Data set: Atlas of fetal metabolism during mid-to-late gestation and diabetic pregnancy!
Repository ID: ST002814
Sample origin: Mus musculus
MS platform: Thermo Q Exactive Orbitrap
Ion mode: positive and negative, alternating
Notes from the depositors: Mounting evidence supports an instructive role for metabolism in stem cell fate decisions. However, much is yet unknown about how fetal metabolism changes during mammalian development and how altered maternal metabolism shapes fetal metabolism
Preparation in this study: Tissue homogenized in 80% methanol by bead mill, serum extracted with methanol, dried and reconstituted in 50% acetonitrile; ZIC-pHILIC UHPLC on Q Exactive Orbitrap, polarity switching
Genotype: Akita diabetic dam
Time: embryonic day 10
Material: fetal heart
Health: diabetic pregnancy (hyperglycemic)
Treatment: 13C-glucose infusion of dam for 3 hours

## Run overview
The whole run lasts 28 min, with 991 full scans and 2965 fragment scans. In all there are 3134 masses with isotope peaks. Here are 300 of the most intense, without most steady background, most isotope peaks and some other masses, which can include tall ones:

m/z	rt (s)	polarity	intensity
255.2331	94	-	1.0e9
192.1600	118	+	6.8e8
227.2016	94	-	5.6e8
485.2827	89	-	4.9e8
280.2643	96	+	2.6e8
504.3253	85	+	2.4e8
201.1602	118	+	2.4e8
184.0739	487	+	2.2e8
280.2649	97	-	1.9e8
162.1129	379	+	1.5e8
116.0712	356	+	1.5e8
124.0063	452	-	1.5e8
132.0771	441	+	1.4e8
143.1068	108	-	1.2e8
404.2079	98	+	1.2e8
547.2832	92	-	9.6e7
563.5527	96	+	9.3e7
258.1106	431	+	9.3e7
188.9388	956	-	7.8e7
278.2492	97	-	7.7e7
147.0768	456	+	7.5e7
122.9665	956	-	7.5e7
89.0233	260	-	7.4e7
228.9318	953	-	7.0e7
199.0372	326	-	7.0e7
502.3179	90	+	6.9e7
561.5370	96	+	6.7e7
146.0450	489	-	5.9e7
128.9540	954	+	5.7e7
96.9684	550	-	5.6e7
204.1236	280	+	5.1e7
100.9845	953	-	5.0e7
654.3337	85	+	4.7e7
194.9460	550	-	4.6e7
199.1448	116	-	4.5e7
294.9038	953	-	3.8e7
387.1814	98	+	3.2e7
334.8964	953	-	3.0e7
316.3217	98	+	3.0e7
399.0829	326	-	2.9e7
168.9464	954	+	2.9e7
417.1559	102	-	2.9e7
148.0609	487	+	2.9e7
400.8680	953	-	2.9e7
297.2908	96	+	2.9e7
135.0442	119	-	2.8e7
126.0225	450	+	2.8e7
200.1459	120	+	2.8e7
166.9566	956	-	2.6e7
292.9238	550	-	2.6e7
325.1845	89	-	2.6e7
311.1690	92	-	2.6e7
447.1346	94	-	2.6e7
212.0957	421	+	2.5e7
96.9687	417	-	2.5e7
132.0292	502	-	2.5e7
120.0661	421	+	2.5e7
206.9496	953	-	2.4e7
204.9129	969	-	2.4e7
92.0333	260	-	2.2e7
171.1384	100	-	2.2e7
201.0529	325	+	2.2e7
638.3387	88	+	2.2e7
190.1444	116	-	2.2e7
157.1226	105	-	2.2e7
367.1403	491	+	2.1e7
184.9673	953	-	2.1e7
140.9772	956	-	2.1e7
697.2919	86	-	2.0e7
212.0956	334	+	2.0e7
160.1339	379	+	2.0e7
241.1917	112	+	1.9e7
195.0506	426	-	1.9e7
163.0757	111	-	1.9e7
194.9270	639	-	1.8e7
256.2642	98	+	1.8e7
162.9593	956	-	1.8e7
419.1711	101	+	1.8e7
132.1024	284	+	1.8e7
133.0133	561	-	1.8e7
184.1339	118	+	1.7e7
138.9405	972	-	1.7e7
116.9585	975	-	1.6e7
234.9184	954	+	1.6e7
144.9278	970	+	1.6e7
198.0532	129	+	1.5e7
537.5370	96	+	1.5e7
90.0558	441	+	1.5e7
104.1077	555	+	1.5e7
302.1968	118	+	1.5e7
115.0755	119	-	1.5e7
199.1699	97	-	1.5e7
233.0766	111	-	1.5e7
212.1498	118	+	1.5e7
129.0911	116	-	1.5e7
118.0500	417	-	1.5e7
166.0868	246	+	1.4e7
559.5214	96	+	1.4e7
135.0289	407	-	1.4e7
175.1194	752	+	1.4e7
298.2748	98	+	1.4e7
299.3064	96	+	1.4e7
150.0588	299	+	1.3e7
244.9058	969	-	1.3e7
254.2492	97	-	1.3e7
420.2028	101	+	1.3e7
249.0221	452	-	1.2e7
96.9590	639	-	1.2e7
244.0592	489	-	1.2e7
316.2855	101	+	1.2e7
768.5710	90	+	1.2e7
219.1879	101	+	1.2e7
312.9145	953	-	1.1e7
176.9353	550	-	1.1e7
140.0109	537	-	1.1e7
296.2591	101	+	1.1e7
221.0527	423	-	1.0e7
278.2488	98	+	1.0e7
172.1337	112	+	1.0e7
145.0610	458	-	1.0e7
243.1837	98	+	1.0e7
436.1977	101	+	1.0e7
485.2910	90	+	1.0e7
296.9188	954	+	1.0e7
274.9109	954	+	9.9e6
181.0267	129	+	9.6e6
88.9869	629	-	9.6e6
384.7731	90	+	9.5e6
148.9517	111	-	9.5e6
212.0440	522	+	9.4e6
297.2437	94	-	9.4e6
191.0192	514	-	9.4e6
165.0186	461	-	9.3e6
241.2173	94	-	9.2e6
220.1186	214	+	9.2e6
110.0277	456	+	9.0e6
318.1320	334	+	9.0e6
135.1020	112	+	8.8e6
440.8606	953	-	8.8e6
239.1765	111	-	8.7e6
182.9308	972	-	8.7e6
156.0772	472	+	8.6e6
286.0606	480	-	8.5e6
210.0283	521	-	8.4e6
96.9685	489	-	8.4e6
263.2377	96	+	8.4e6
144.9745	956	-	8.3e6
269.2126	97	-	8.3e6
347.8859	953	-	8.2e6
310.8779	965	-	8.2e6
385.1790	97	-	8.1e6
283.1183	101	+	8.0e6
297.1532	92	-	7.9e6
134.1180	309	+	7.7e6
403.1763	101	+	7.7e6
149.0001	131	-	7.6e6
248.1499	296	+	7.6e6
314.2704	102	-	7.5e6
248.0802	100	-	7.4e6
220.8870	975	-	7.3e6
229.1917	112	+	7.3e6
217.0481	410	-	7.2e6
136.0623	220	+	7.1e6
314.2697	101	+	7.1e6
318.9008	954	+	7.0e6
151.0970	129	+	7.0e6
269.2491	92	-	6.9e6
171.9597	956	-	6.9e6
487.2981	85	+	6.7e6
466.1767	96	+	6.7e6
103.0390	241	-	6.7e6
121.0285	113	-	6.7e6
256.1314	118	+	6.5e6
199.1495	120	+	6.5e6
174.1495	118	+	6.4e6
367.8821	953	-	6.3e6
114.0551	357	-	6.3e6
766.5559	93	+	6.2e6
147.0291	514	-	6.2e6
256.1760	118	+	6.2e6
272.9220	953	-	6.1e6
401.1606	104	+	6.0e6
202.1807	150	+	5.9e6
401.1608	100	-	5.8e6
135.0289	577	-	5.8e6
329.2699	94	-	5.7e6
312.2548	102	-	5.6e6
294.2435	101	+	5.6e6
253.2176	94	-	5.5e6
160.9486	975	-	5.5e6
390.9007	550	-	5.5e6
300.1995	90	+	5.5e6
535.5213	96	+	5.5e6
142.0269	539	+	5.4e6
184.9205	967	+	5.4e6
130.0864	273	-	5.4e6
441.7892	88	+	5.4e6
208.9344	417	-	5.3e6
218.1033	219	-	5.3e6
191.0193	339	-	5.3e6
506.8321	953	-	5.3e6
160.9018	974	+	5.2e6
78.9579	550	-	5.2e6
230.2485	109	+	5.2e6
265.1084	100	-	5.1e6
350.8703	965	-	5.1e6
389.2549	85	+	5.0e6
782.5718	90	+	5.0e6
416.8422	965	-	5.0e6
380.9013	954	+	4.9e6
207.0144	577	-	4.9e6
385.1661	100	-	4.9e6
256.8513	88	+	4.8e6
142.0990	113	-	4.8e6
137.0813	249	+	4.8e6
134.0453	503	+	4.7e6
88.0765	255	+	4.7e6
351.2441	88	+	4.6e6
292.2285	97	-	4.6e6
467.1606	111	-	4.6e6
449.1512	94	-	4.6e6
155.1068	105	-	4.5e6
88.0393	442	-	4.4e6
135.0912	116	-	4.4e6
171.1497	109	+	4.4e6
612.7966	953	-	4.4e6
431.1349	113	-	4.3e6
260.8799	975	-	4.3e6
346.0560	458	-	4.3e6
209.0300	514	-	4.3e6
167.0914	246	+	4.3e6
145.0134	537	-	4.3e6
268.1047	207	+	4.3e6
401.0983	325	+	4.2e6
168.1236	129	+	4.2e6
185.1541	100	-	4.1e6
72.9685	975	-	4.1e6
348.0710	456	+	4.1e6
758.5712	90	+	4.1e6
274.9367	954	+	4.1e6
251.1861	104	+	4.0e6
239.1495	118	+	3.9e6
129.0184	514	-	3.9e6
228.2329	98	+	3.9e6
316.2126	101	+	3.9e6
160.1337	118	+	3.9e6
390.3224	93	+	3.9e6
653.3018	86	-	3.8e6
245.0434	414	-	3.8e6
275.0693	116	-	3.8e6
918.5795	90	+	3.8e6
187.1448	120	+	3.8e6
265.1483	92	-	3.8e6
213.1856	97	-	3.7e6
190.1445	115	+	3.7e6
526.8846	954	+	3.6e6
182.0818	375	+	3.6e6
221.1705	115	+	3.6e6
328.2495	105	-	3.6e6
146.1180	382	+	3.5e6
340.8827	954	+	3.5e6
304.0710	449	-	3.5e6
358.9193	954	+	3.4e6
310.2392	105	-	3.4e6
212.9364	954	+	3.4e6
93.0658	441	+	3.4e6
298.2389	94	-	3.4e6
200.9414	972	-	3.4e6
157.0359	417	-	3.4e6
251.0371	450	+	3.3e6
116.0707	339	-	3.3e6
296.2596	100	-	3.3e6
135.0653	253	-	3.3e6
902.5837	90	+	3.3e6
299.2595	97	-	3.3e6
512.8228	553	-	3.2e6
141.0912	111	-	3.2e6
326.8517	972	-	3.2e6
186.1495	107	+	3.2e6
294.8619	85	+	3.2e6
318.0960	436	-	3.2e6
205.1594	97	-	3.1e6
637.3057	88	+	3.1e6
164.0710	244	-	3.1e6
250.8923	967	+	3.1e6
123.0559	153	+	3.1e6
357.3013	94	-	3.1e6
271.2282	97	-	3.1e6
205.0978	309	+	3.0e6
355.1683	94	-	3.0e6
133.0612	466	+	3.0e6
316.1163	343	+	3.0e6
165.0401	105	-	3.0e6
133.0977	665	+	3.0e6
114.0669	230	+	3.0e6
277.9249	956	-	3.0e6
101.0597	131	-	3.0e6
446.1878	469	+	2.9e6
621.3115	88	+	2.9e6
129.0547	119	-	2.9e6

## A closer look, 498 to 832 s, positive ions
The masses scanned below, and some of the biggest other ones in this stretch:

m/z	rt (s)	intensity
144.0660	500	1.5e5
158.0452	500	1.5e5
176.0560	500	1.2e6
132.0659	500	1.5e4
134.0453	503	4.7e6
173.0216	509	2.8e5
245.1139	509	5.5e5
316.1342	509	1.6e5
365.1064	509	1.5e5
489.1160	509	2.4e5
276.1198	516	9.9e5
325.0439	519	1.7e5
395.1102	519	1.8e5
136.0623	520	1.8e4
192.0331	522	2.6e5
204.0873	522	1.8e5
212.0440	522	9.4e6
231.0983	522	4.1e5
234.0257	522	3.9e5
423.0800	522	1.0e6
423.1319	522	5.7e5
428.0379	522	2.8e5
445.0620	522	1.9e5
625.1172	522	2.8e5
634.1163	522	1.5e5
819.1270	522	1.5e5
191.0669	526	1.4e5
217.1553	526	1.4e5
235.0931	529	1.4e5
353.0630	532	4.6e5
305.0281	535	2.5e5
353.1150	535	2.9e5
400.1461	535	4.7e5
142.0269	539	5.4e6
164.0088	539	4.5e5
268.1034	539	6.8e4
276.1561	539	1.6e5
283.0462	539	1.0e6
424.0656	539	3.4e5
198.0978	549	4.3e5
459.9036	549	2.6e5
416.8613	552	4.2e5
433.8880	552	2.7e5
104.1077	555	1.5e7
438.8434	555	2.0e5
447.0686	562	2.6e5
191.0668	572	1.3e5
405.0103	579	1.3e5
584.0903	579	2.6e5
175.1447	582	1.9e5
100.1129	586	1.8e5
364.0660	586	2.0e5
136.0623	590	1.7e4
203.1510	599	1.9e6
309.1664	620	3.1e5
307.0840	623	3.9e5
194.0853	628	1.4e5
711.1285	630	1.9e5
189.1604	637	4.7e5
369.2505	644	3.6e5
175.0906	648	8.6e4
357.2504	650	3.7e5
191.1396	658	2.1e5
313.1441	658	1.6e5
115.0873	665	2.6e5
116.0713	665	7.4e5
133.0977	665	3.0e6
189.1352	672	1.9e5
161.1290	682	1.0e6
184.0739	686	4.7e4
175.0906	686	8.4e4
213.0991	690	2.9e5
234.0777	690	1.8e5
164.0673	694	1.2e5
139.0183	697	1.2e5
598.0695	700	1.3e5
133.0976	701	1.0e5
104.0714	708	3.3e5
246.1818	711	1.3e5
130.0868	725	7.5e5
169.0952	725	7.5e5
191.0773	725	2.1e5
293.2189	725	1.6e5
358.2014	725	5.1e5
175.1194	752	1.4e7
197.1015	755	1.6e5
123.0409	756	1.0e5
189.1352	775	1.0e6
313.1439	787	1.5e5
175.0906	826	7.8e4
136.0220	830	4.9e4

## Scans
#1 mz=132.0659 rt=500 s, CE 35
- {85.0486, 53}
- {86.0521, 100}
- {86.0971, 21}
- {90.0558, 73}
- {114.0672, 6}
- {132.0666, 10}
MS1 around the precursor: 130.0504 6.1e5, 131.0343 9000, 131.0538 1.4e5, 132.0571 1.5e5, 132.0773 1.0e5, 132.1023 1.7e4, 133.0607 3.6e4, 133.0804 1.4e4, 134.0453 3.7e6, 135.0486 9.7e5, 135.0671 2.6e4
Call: Precursor loses C2H2O to 90.0558. Likely formula C5H9NO3 ([M+H]+, ion C5H10NO3+). The spectrum may be mixed.

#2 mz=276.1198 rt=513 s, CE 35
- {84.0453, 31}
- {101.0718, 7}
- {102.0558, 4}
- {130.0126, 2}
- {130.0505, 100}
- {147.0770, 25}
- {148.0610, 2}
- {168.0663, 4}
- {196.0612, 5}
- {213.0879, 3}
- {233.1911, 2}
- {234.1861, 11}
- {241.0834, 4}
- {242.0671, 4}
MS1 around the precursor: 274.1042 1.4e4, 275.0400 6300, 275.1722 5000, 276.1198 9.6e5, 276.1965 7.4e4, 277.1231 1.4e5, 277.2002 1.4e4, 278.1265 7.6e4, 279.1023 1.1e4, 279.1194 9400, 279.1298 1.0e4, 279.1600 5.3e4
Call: Assigned ions: 147.0770 C5H11N2O3+, 130.0505 C5H8NO3+, 101.0718 C4H9N2O+, 84.0453 C4H6NO+. Ion formula C10H18N3O6+; adduct and structure open. Confidence 1.00. Class: Carboxylic acids and derivatives.

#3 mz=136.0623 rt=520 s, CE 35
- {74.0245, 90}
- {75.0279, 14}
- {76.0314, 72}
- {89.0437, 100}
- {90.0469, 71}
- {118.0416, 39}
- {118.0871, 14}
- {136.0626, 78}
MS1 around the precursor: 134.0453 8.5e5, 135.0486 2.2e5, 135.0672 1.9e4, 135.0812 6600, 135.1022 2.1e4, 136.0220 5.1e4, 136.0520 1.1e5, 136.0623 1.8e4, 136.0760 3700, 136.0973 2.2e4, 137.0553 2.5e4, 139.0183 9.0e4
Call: Ion formula probably C5H6N5+. Possibly formed in the source. The spectrum may be mixed.

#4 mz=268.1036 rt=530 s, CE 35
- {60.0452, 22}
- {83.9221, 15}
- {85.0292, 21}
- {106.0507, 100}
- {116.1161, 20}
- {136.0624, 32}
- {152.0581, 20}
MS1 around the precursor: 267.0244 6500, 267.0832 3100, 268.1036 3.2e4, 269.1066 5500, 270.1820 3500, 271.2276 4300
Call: Peaks explained: 106.0507 C3H8NO3+, 85.0292 C4H5O2+, 60.0452 C2H6NO+. Likely formula C9H17NO8 ([M+H]+, ion C9H18NO8+). Confidence 0.93.
Structure candidates for C9H17NO8 [M+H]+, most likely first: O-(alpha-mannosyl)-serine, NC(COC1OC(CO)C(O)C(O)C1O)C(=O)O (0.14) | O=C(O)C(CO)NC1OC(CO)C(O)C(O)C1O (0.14) | other (0.72)

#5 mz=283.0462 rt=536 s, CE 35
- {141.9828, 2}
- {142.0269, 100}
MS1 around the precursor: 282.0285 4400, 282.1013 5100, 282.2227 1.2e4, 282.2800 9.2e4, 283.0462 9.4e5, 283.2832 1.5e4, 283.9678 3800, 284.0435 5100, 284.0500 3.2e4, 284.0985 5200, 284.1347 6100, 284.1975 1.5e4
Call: Ion formula C4H17N2O8P2+; adduct and structure open. Confidence 0.93.

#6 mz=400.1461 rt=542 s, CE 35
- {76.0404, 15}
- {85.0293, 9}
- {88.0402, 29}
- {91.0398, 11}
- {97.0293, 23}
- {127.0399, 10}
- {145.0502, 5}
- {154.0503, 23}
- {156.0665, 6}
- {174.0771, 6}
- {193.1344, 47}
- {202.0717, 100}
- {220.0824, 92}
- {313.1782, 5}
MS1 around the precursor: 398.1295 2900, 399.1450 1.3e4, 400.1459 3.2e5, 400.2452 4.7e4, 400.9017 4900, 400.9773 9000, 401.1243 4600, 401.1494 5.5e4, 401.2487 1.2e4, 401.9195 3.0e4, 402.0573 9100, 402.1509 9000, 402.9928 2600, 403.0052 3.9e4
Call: Fragment formulas: 220.0824 C8H14NO6+, 202.0717 C8H12NO5+, 88.0402 C3H6NO2+. Likely formula C14H25NO12 ([M+H]+, ion C14H26NO12+). Confidence 0.98.
Structure candidates for C14H25NO12 [M+H]+, most likely first: O=C(O)CNCC1(O)OC(CO)C(OC2OC(CO)C(O)C(O)C2O)C1O (0.15) | other (0.85)

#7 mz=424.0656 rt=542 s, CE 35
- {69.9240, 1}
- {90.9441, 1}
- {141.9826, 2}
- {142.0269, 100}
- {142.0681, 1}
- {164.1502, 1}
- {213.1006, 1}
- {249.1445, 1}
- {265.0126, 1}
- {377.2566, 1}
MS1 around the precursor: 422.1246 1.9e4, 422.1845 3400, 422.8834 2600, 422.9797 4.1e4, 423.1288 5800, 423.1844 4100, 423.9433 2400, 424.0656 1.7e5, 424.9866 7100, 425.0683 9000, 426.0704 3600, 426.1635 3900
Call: Formula candidates: C14H19NO12P+, score 0.78. If right, neutral C14H18NO12P, [M+H]+.

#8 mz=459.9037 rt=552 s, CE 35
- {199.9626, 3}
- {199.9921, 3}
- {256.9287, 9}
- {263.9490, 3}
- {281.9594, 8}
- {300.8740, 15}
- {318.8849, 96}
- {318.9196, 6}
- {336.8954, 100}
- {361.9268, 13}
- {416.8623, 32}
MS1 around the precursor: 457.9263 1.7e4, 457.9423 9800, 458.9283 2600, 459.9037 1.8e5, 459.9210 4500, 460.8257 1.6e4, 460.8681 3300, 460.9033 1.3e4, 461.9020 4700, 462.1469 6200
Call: Reads as inorganic or metal-containing ion. Confidence 0.80.

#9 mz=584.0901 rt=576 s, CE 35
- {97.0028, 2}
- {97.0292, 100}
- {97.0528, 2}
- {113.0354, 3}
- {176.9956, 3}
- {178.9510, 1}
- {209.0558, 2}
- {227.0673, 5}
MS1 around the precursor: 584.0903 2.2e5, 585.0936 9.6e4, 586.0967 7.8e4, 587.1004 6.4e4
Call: C15H24N2O17P2, seen as [M+NH4]+. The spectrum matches Uridine diphosphate glucose, O=c1ccn(C2OC(COP(=O)(O)OP(=O)(O)OC3OC(CO)C(O)C(O)C3O)C(O)C2O)c(=O)[nH]1 (MSI level 2). A positional isomer or stereoisomer could give the same spectrum. Compound class: Pyrimidine nucleotides.

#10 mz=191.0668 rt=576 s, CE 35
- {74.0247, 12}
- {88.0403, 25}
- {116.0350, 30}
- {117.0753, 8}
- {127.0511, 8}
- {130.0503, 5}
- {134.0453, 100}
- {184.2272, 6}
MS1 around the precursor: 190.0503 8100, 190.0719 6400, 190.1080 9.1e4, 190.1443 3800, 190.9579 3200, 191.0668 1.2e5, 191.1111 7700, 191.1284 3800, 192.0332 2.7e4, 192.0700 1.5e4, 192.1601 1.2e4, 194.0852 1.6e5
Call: Precursor loses C2H5NO2 to 116.0350. Fragment formulas: 134.0453 C4H8NO4+, 130.0503 C5H8NO3+, 127.0511 C5H7N2O2+, 116.0350 C4H6NO3+, 88.0403 C3H6NO2+, 74.0247 C2H4NO2+. Likely Glycyl-dl-aspartic acid, NCC(=O)NC(CC(=O)O)C(=O)O or a close isomer (C6H10N2O5, [M+H]+). Confidence 0.72. Class: Carboxylic acids and derivatives.

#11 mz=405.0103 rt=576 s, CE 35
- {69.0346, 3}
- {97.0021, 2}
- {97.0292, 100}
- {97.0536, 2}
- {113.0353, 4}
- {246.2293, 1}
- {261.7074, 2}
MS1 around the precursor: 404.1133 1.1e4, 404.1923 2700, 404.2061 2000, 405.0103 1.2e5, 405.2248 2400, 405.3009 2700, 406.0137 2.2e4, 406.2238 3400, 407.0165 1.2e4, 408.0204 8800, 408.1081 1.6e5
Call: Uridine 5'-diphosphate, O=c1ccn(C2OC(COP(=O)(O)OP(=O)(O)O)C(O)C2O)c(=O)[nH]1 or a close isomer (C9H14N2O12P2, [M+H]+). Confidence 0.96. Class: Pyrimidine nucleotides.

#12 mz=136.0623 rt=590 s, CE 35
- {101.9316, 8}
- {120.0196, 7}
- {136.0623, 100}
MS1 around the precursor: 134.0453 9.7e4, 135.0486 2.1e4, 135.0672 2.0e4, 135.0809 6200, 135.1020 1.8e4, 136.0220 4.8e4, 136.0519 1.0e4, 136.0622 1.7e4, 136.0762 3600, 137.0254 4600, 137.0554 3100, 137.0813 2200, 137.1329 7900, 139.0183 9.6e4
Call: Ion formula probably C5H6N5+. This scan alone may not settle the call. The spectrum may be mixed.

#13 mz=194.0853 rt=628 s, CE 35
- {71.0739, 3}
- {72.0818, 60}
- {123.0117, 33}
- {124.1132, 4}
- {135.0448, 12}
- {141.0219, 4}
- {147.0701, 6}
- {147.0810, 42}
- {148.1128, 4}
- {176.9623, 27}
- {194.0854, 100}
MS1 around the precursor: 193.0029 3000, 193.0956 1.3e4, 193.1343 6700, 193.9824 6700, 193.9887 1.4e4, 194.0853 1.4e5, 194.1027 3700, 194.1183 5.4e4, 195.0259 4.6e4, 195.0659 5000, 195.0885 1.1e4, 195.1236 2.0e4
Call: Ion formula C7H16NO3S+; adduct and structure open. Another ion of the same compound would help confirm this. Confidence 0.98.

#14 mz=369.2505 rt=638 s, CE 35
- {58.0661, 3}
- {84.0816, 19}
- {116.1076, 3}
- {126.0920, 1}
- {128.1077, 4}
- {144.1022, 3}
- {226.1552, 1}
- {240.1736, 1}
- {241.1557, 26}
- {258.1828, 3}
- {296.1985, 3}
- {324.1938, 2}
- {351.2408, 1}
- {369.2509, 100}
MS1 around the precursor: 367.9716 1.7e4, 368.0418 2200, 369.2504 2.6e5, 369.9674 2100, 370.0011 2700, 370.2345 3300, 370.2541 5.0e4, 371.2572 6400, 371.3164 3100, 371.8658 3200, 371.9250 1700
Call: Ion formula probably C18H33N4O4+. Confidence 0.81.

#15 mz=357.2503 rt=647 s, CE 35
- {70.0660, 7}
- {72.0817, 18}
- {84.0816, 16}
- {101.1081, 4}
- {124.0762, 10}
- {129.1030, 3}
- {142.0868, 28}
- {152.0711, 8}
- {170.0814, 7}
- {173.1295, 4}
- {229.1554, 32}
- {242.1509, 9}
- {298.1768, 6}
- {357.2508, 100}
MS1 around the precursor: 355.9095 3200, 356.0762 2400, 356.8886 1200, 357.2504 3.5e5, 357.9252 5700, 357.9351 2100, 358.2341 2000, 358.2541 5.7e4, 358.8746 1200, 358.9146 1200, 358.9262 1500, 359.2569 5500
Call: Precursor loses C3H9N to 298.1768. Ion formula probably C17H33N4O4+. This spectrum alone may not be enough to confirm it. Confidence 0.81.

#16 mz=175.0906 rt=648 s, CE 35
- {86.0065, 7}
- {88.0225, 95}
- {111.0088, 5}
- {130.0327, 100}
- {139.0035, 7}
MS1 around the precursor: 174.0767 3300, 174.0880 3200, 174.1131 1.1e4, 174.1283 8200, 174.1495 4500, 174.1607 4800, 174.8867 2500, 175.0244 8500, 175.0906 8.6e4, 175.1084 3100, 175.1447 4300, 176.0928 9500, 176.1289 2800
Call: Precursor loses C2H7N to 130.0327. Fragments: 130.0327 C5H8NOS+, 88.0225 C3H6NS+, 86.0065 C3H4NS+. [M+H]+ of C7H14N2OS; best candidate, uncertain: N,N-dimethylmorpholine-4-carbothioamide, CN(C)C(=S)N1CCOCC1. Confidence 0.59.
Structure candidates for C7H14N2OS [M+H]+, most likely first: N,N-dimethylmorpholine-4-carbothioamide, CN(C)C(=S)N1CCOCC1 (0.59) | other (0.41)

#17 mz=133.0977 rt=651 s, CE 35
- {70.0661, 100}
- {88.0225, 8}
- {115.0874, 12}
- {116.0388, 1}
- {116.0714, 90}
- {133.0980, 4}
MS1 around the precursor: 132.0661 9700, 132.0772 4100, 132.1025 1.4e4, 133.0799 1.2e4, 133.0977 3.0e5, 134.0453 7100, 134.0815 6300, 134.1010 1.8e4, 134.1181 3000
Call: Precursor loses NH3 to 116.0714, H2O to 115.0874. Assigned ions: 116.0714 C5H10NO2+, 115.0874 C5H11N2O+, 70.0661 C4H8N+. Likely Ornithine, NCCCC(N)C(=O)O (C5H12N2O2, [M+H]+). Confidence 0.83. Class: Carboxylic acids and derivatives.
Structure candidates for C5H12N2O2 [M+H]+, most likely first: Ornithine, NCCCC(N)C(=O)O (0.83) | other (0.17)

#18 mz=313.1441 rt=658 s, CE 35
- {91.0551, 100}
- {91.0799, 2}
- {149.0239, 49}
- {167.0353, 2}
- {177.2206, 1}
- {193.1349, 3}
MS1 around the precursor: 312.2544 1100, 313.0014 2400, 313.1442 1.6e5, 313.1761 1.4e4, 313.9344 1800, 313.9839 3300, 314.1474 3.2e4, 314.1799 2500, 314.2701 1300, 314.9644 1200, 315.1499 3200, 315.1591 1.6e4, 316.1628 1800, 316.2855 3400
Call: Peaks explained: 149.0239 C8H5O3+, 91.0551 C7H7+. Ion formula C19H21O4+; adduct and structure open. Confidence 1.00. Class: Benzene and substituted derivatives.

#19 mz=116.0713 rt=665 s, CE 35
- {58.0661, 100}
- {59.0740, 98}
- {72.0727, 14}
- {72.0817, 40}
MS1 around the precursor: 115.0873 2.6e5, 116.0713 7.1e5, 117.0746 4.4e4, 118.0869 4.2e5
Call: This mass peaks at the same time as that of scan 17, and the two masses fit one molecule, C5H12N2O2, as [M+H]+ there and [M+H-NH3]+ here. So this ion is probably C5H10NO2+.

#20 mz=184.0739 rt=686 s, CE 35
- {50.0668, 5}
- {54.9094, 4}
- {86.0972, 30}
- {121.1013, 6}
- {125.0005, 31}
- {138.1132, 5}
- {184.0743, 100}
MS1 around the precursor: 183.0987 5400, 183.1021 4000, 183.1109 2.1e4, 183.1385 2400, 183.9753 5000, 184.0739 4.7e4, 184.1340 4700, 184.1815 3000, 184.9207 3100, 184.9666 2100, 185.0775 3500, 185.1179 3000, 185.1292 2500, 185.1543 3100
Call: Precursor loses C3H9N to 125.0005, H3PO4 to 86.0972. Ion formula probably C5H15NO4P+. Confidence 0.68. Class: Organic phosphoric acids and derivatives.

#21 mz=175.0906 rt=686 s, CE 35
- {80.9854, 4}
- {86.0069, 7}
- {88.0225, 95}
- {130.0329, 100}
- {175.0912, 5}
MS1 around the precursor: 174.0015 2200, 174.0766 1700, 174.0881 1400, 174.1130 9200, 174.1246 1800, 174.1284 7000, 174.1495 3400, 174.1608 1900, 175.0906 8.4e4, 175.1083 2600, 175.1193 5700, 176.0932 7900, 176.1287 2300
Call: Precursor loses C2H7N to 130.0329. [M+H]+ of C7H14N2OS; best candidate, uncertain: N,N-dimethylmorpholine-4-carbothioamide, CN(C)C(=S)N1CCOCC1. Confidence 0.59.
Structure candidates for C7H14N2OS [M+H]+, most likely first: N,N-dimethylmorpholine-4-carbothioamide, CN(C)C(=S)N1CCOCC1 (0.59) | other (0.41)

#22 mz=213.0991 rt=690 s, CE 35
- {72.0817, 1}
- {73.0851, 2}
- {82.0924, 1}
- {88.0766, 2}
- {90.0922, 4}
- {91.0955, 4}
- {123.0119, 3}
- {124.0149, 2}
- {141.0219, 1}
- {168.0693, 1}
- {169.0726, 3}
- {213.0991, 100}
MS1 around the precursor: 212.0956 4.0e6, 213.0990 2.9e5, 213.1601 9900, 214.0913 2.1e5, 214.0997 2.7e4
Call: Ion formula C7H18NO4S+; adduct and structure open. Confidence 0.98. Class: Organic sulfonic acids and derivatives. What was isolated is the M+1 isotope of that ion.

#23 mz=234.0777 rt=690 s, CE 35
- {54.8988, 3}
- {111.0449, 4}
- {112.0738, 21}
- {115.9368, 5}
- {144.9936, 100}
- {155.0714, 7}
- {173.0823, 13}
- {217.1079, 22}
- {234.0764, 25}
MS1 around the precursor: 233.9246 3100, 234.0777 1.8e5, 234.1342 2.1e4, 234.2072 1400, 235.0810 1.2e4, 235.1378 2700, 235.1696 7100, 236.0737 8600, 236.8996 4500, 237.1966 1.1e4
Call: [M+Na]+ of C7H17NO4S; best candidate, uncertain: C[N+](C)(CCO)CCCS(=O)(=O)[O-]. Confidence 0.59. Class: Organic sulfonic acids and derivatives.
Structure candidates for C7H17NO4S [M+Na]+, most likely first: C[N+](C)(CCO)CCCS(=O)(=O)[O-] (0.59) | other (0.41)

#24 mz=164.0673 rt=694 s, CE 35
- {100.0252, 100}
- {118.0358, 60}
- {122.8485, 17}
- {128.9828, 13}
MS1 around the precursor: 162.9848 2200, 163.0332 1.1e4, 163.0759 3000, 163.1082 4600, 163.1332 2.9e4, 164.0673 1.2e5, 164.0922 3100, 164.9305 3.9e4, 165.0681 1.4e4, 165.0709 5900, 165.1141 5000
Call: Likely magnesium adduct ion: MgC6H10N3O+. This scan alone may not settle the call. Confidence 0.88.

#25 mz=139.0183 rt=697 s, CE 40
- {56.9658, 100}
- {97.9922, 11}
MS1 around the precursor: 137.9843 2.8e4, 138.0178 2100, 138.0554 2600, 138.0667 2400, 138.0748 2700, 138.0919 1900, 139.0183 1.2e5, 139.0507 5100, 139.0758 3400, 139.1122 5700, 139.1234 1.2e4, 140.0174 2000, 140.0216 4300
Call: Likely calcium adduct ion: CaC4H7N2O+. This scan alone may not settle the call. Confidence 0.90.

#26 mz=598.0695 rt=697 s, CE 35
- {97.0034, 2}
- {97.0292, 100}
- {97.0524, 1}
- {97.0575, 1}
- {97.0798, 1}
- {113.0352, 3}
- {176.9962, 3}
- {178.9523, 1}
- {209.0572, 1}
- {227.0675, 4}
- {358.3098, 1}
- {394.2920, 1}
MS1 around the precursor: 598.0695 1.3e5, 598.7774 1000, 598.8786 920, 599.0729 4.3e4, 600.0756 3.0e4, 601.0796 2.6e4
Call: Likely formula C15H22N2O18P2 ([M+NH4]+, ion C15H26N3O18P2+). Confidence 0.97. Class: Pyrimidine nucleotides.

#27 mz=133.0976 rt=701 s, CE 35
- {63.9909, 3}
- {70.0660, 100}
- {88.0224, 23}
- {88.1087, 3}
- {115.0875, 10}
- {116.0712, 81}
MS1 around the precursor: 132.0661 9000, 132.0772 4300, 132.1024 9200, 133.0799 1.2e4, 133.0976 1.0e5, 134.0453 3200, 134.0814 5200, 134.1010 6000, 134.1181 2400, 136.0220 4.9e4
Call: Precursor loses NH3 to 116.0712, H2O to 115.0875. Likely Ornithine, NCCCC(N)C(=O)O (C5H12N2O2, [M+H]+). Confidence 0.82. Class: Carboxylic acids and derivatives.
Structure candidates for C5H12N2O2 [M+H]+, most likely first: Ornithine, NCCCC(N)C(=O)O (0.82) | other (0.18)

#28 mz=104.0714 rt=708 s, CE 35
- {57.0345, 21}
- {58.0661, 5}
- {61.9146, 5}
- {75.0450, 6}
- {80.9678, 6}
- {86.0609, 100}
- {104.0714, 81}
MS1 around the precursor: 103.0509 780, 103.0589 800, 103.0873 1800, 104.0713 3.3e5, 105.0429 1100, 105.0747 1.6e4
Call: Precursor loses H2O to 86.0609. [M+H]+ of C4H9NO2; best candidate, uncertain: 3-aminoisobutanoic acid, CC(CN)C(=O)O. Confidence 0.62.
Structure candidates for C4H9NO2 [M+H]+, most likely first: 3-aminoisobutanoic acid, CC(CN)C(=O)O (0.62) | other (0.38)

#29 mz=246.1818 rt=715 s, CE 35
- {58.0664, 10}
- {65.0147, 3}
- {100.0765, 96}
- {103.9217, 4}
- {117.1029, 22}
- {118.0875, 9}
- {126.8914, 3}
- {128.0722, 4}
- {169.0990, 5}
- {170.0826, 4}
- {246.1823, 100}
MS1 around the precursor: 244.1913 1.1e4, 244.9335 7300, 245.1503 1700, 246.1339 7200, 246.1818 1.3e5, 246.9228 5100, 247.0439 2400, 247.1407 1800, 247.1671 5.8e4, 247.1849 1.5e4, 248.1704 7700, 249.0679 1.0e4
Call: Likely formula C11H24N3O3 ([M]+, ion C11H24N3O3+). Confidence 0.70. Class: Carboxylic acids and derivatives.
Structure candidates for C11H24N3O3 [M]+, most likely first: C[N+](C)(C)CC(=O)NCCCCC(N)C(=O)O (0.22) | C[N+](C)(C)CC(=O)NC(CCCCN)C(=O)O (in silico) (0.12) | other (0.66)

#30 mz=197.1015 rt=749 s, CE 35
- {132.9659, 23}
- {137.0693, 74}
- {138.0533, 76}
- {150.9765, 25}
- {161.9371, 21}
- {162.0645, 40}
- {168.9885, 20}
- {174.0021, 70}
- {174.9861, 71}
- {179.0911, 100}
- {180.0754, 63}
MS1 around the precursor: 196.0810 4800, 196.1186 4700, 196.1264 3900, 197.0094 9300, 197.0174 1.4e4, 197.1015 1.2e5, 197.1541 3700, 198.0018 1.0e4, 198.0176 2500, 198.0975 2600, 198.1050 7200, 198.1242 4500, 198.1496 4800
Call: Precursor loses NH3 to 180.0754, H2O to 179.0911, H2O + NH3 to 162.0645. Likely Arginine, NC(N)=NCCCC(N)C(=O)O (C6H14N4O2, [M+Na]+). Confidence 0.90. Class: Carboxylic acids and derivatives.
Structure candidates for C6H14N4O2 [M+Na]+, most likely first: Arginine, NC(N)=NCCCC(N)C(=O)O (0.90) | other (0.10)

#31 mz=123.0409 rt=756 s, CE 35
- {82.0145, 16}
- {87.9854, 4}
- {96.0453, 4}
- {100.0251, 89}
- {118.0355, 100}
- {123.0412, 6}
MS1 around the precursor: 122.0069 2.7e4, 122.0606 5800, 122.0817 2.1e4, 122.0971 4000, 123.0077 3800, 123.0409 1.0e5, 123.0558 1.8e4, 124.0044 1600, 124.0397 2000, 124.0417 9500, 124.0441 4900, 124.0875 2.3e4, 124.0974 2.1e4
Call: Likely magnesium adduct ion: MgC4H7N2O+. Confidence 0.90.

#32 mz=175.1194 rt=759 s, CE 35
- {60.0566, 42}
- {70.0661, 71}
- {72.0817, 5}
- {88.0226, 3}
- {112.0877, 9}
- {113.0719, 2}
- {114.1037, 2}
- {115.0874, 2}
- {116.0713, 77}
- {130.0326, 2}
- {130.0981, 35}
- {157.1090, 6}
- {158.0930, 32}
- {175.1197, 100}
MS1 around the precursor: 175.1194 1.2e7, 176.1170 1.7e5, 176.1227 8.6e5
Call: Comes out with scan 30, and together they fit one molecule, C6H14N4O2, as [M+Na]+ there and [M+H]+ here. Fragment formulas: 130.0981 C5H12N3O+, 116.0713 C5H10NO2+, 70.0661 C4H8N+. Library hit: Arginine; C6H14N4O2; [M+H]+; N=C(N)NCCCC(N)C(=O)O. Belongs to Organic acids and derivatives > Carboxylic acids and derivatives.

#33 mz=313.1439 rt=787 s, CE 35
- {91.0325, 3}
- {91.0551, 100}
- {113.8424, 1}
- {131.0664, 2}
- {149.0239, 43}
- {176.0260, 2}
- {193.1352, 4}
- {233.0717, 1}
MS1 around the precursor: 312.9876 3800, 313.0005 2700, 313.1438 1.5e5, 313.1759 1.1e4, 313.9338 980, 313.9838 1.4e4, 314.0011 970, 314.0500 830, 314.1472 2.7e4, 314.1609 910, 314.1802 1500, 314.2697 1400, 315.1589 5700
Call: Ion formula C19H21O4+; adduct and structure open. Confidence 1.00. Class: Benzene and substituted derivatives.

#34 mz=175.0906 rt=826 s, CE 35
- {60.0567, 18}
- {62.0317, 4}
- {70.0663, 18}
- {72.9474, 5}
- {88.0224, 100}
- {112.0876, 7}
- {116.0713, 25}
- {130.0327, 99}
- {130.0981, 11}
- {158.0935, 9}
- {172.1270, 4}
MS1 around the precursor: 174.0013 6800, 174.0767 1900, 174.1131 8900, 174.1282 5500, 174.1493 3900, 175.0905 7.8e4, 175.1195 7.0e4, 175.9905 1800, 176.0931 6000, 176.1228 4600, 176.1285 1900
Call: Precursor loses C2H7N to 130.0327. Ion formula probably C7H15N2OS+. Confidence 0.56.
Structure candidates for C7H14N2OS [M+H]+, most likely first: N,N-dimethylmorpholine-4-carbothioamide, CN(C)C(=S)N1CCOCC1 (0.22) | other (0.78)

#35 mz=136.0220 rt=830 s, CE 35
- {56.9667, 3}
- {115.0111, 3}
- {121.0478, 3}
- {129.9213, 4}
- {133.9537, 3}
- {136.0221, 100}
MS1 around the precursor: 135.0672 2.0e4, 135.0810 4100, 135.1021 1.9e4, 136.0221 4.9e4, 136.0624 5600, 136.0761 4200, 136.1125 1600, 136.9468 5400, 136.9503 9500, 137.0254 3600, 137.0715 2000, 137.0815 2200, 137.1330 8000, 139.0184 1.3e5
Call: Ion formula probably C7H6NS+.

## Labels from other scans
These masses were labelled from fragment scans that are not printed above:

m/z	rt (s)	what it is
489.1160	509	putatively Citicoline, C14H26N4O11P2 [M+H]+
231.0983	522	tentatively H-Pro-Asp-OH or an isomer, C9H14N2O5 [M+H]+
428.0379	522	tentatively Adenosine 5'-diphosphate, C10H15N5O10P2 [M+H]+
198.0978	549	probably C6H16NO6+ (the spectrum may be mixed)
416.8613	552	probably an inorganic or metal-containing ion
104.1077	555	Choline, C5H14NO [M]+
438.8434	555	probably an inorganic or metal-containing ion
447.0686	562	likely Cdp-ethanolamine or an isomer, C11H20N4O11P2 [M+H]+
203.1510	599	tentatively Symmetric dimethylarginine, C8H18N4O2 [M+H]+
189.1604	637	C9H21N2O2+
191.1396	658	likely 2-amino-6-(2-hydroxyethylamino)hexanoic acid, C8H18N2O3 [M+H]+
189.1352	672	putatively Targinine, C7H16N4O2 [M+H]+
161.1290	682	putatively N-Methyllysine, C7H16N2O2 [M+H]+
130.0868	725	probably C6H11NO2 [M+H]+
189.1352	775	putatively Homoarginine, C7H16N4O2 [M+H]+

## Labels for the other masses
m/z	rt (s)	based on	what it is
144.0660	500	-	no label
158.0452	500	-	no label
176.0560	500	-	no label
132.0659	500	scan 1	probably C5H9NO3 [M+H]+ (the spectrum may be mixed)
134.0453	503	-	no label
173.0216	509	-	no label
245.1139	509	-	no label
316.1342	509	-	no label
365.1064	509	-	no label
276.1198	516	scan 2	C10H18N3O6+
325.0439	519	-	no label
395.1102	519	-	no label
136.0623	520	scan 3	tentatively C5H6N5+ (the spectrum may be mixed)
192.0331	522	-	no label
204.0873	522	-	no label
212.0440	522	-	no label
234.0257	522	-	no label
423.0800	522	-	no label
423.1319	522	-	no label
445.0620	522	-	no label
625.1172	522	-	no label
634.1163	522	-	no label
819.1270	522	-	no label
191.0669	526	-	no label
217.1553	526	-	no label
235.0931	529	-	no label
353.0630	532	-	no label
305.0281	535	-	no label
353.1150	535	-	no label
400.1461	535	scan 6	probably C14H25NO12 [M+H]+
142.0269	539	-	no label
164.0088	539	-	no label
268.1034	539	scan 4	probably C9H17NO8 [M+H]+
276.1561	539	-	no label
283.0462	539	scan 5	C4H17N2O8P2+
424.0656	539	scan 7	no label
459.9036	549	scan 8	probably an inorganic or metal-containing ion
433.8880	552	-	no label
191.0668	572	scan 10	likely Glycyl-dl-aspartic acid or an isomer, C6H10N2O5 [M+H]+
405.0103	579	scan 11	Uridine 5'-diphosphate or an isomer, C9H14N2O12P2 [M+H]+
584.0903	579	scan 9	putatively Uridine diphosphate glucose or an isomer, C15H24N2O17P2 [M+NH4]+
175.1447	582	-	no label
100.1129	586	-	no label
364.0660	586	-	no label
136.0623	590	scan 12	tentatively C5H6N5+ (the spectrum may be mixed)
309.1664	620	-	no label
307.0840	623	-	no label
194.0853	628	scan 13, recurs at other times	probably C7H16NO3S+ (perhaps background, or a peak's tail)
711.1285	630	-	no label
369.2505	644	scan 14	tentatively C18H33N4O4+
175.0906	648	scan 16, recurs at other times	tentatively N,N-dimethylmorpholine-4-carbothioamide, C7H14N2OS [M+H]+ (perhaps background, or a peak's tail)
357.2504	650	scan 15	tentatively C17H33N4O4+
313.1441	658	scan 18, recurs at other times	C19H21O4+ (perhaps background, or a peak's tail)
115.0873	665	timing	probably [M+H-H2O]+ of the molecule that gives 133.0977 (likely Ornithine)
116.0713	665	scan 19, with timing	probably [M+H-NH3]+ of the molecule that gives 133.0977 (likely Ornithine)
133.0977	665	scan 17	likely Ornithine, C5H12N2O2 [M+H]+
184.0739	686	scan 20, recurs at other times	tentatively C5H15NO4P+ (perhaps background, or a peak's tail)
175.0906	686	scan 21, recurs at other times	tentatively N,N-dimethylmorpholine-4-carbothioamide, C7H14N2OS [M+H]+ (perhaps background, or a peak's tail)
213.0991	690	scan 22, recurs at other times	perhaps an isotope peak of C7H18NO4S+ (perhaps background, or a peak's tail)
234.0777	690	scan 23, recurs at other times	tentatively C[N+](C)(CCO)CCCS(=O)(=O)[O-], C7H17NO4S [M+Na]+, usually a lab contaminant (perhaps background, or a peak's tail)
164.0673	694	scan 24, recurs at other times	probably a magnesium adduct ion (perhaps background, or a peak's tail)
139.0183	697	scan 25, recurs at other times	probably a calcium adduct ion (perhaps background, or a peak's tail)
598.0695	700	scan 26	probably C15H22N2O18P2 [M+NH4]+
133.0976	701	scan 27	likely Ornithine, C5H12N2O2 [M+H]+
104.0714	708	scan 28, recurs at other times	tentatively 3-aminoisobutanoic acid, C4H9NO2 [M+H]+ (perhaps background, or a peak's tail)
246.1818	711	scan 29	probably C11H24N3O3 [M]+
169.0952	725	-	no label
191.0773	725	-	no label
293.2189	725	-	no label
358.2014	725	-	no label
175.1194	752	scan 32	putatively Arginine, C6H14N4O2 [M+H]+
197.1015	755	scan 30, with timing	probably [M+Na]+ of the molecule that gives 175.1194 (putatively Arginine)
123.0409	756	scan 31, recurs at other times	probably a magnesium adduct ion (perhaps background, or a peak's tail)
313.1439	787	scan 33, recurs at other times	C19H21O4+ (perhaps background, or a peak's tail)
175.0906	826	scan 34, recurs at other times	tentatively C7H15N2OS+ (perhaps background, or a peak's tail)
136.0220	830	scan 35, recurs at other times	tentatively C7H6NS+ (perhaps background, or a peak's tail)

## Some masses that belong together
- At 665 s, 3 masses probably come from one molecule, likely Ornithine (C5H12N2O2): 133.0977 [M+H]+, 115.0873 [M+H-H2O]+ and 116.0713 [M+H-NH3]+.
- At 752 s, 2 masses probably come from one molecule, putatively Arginine (C6H14N4O2): 175.1194 [M+H]+ and 197.1015 [M+Na]+.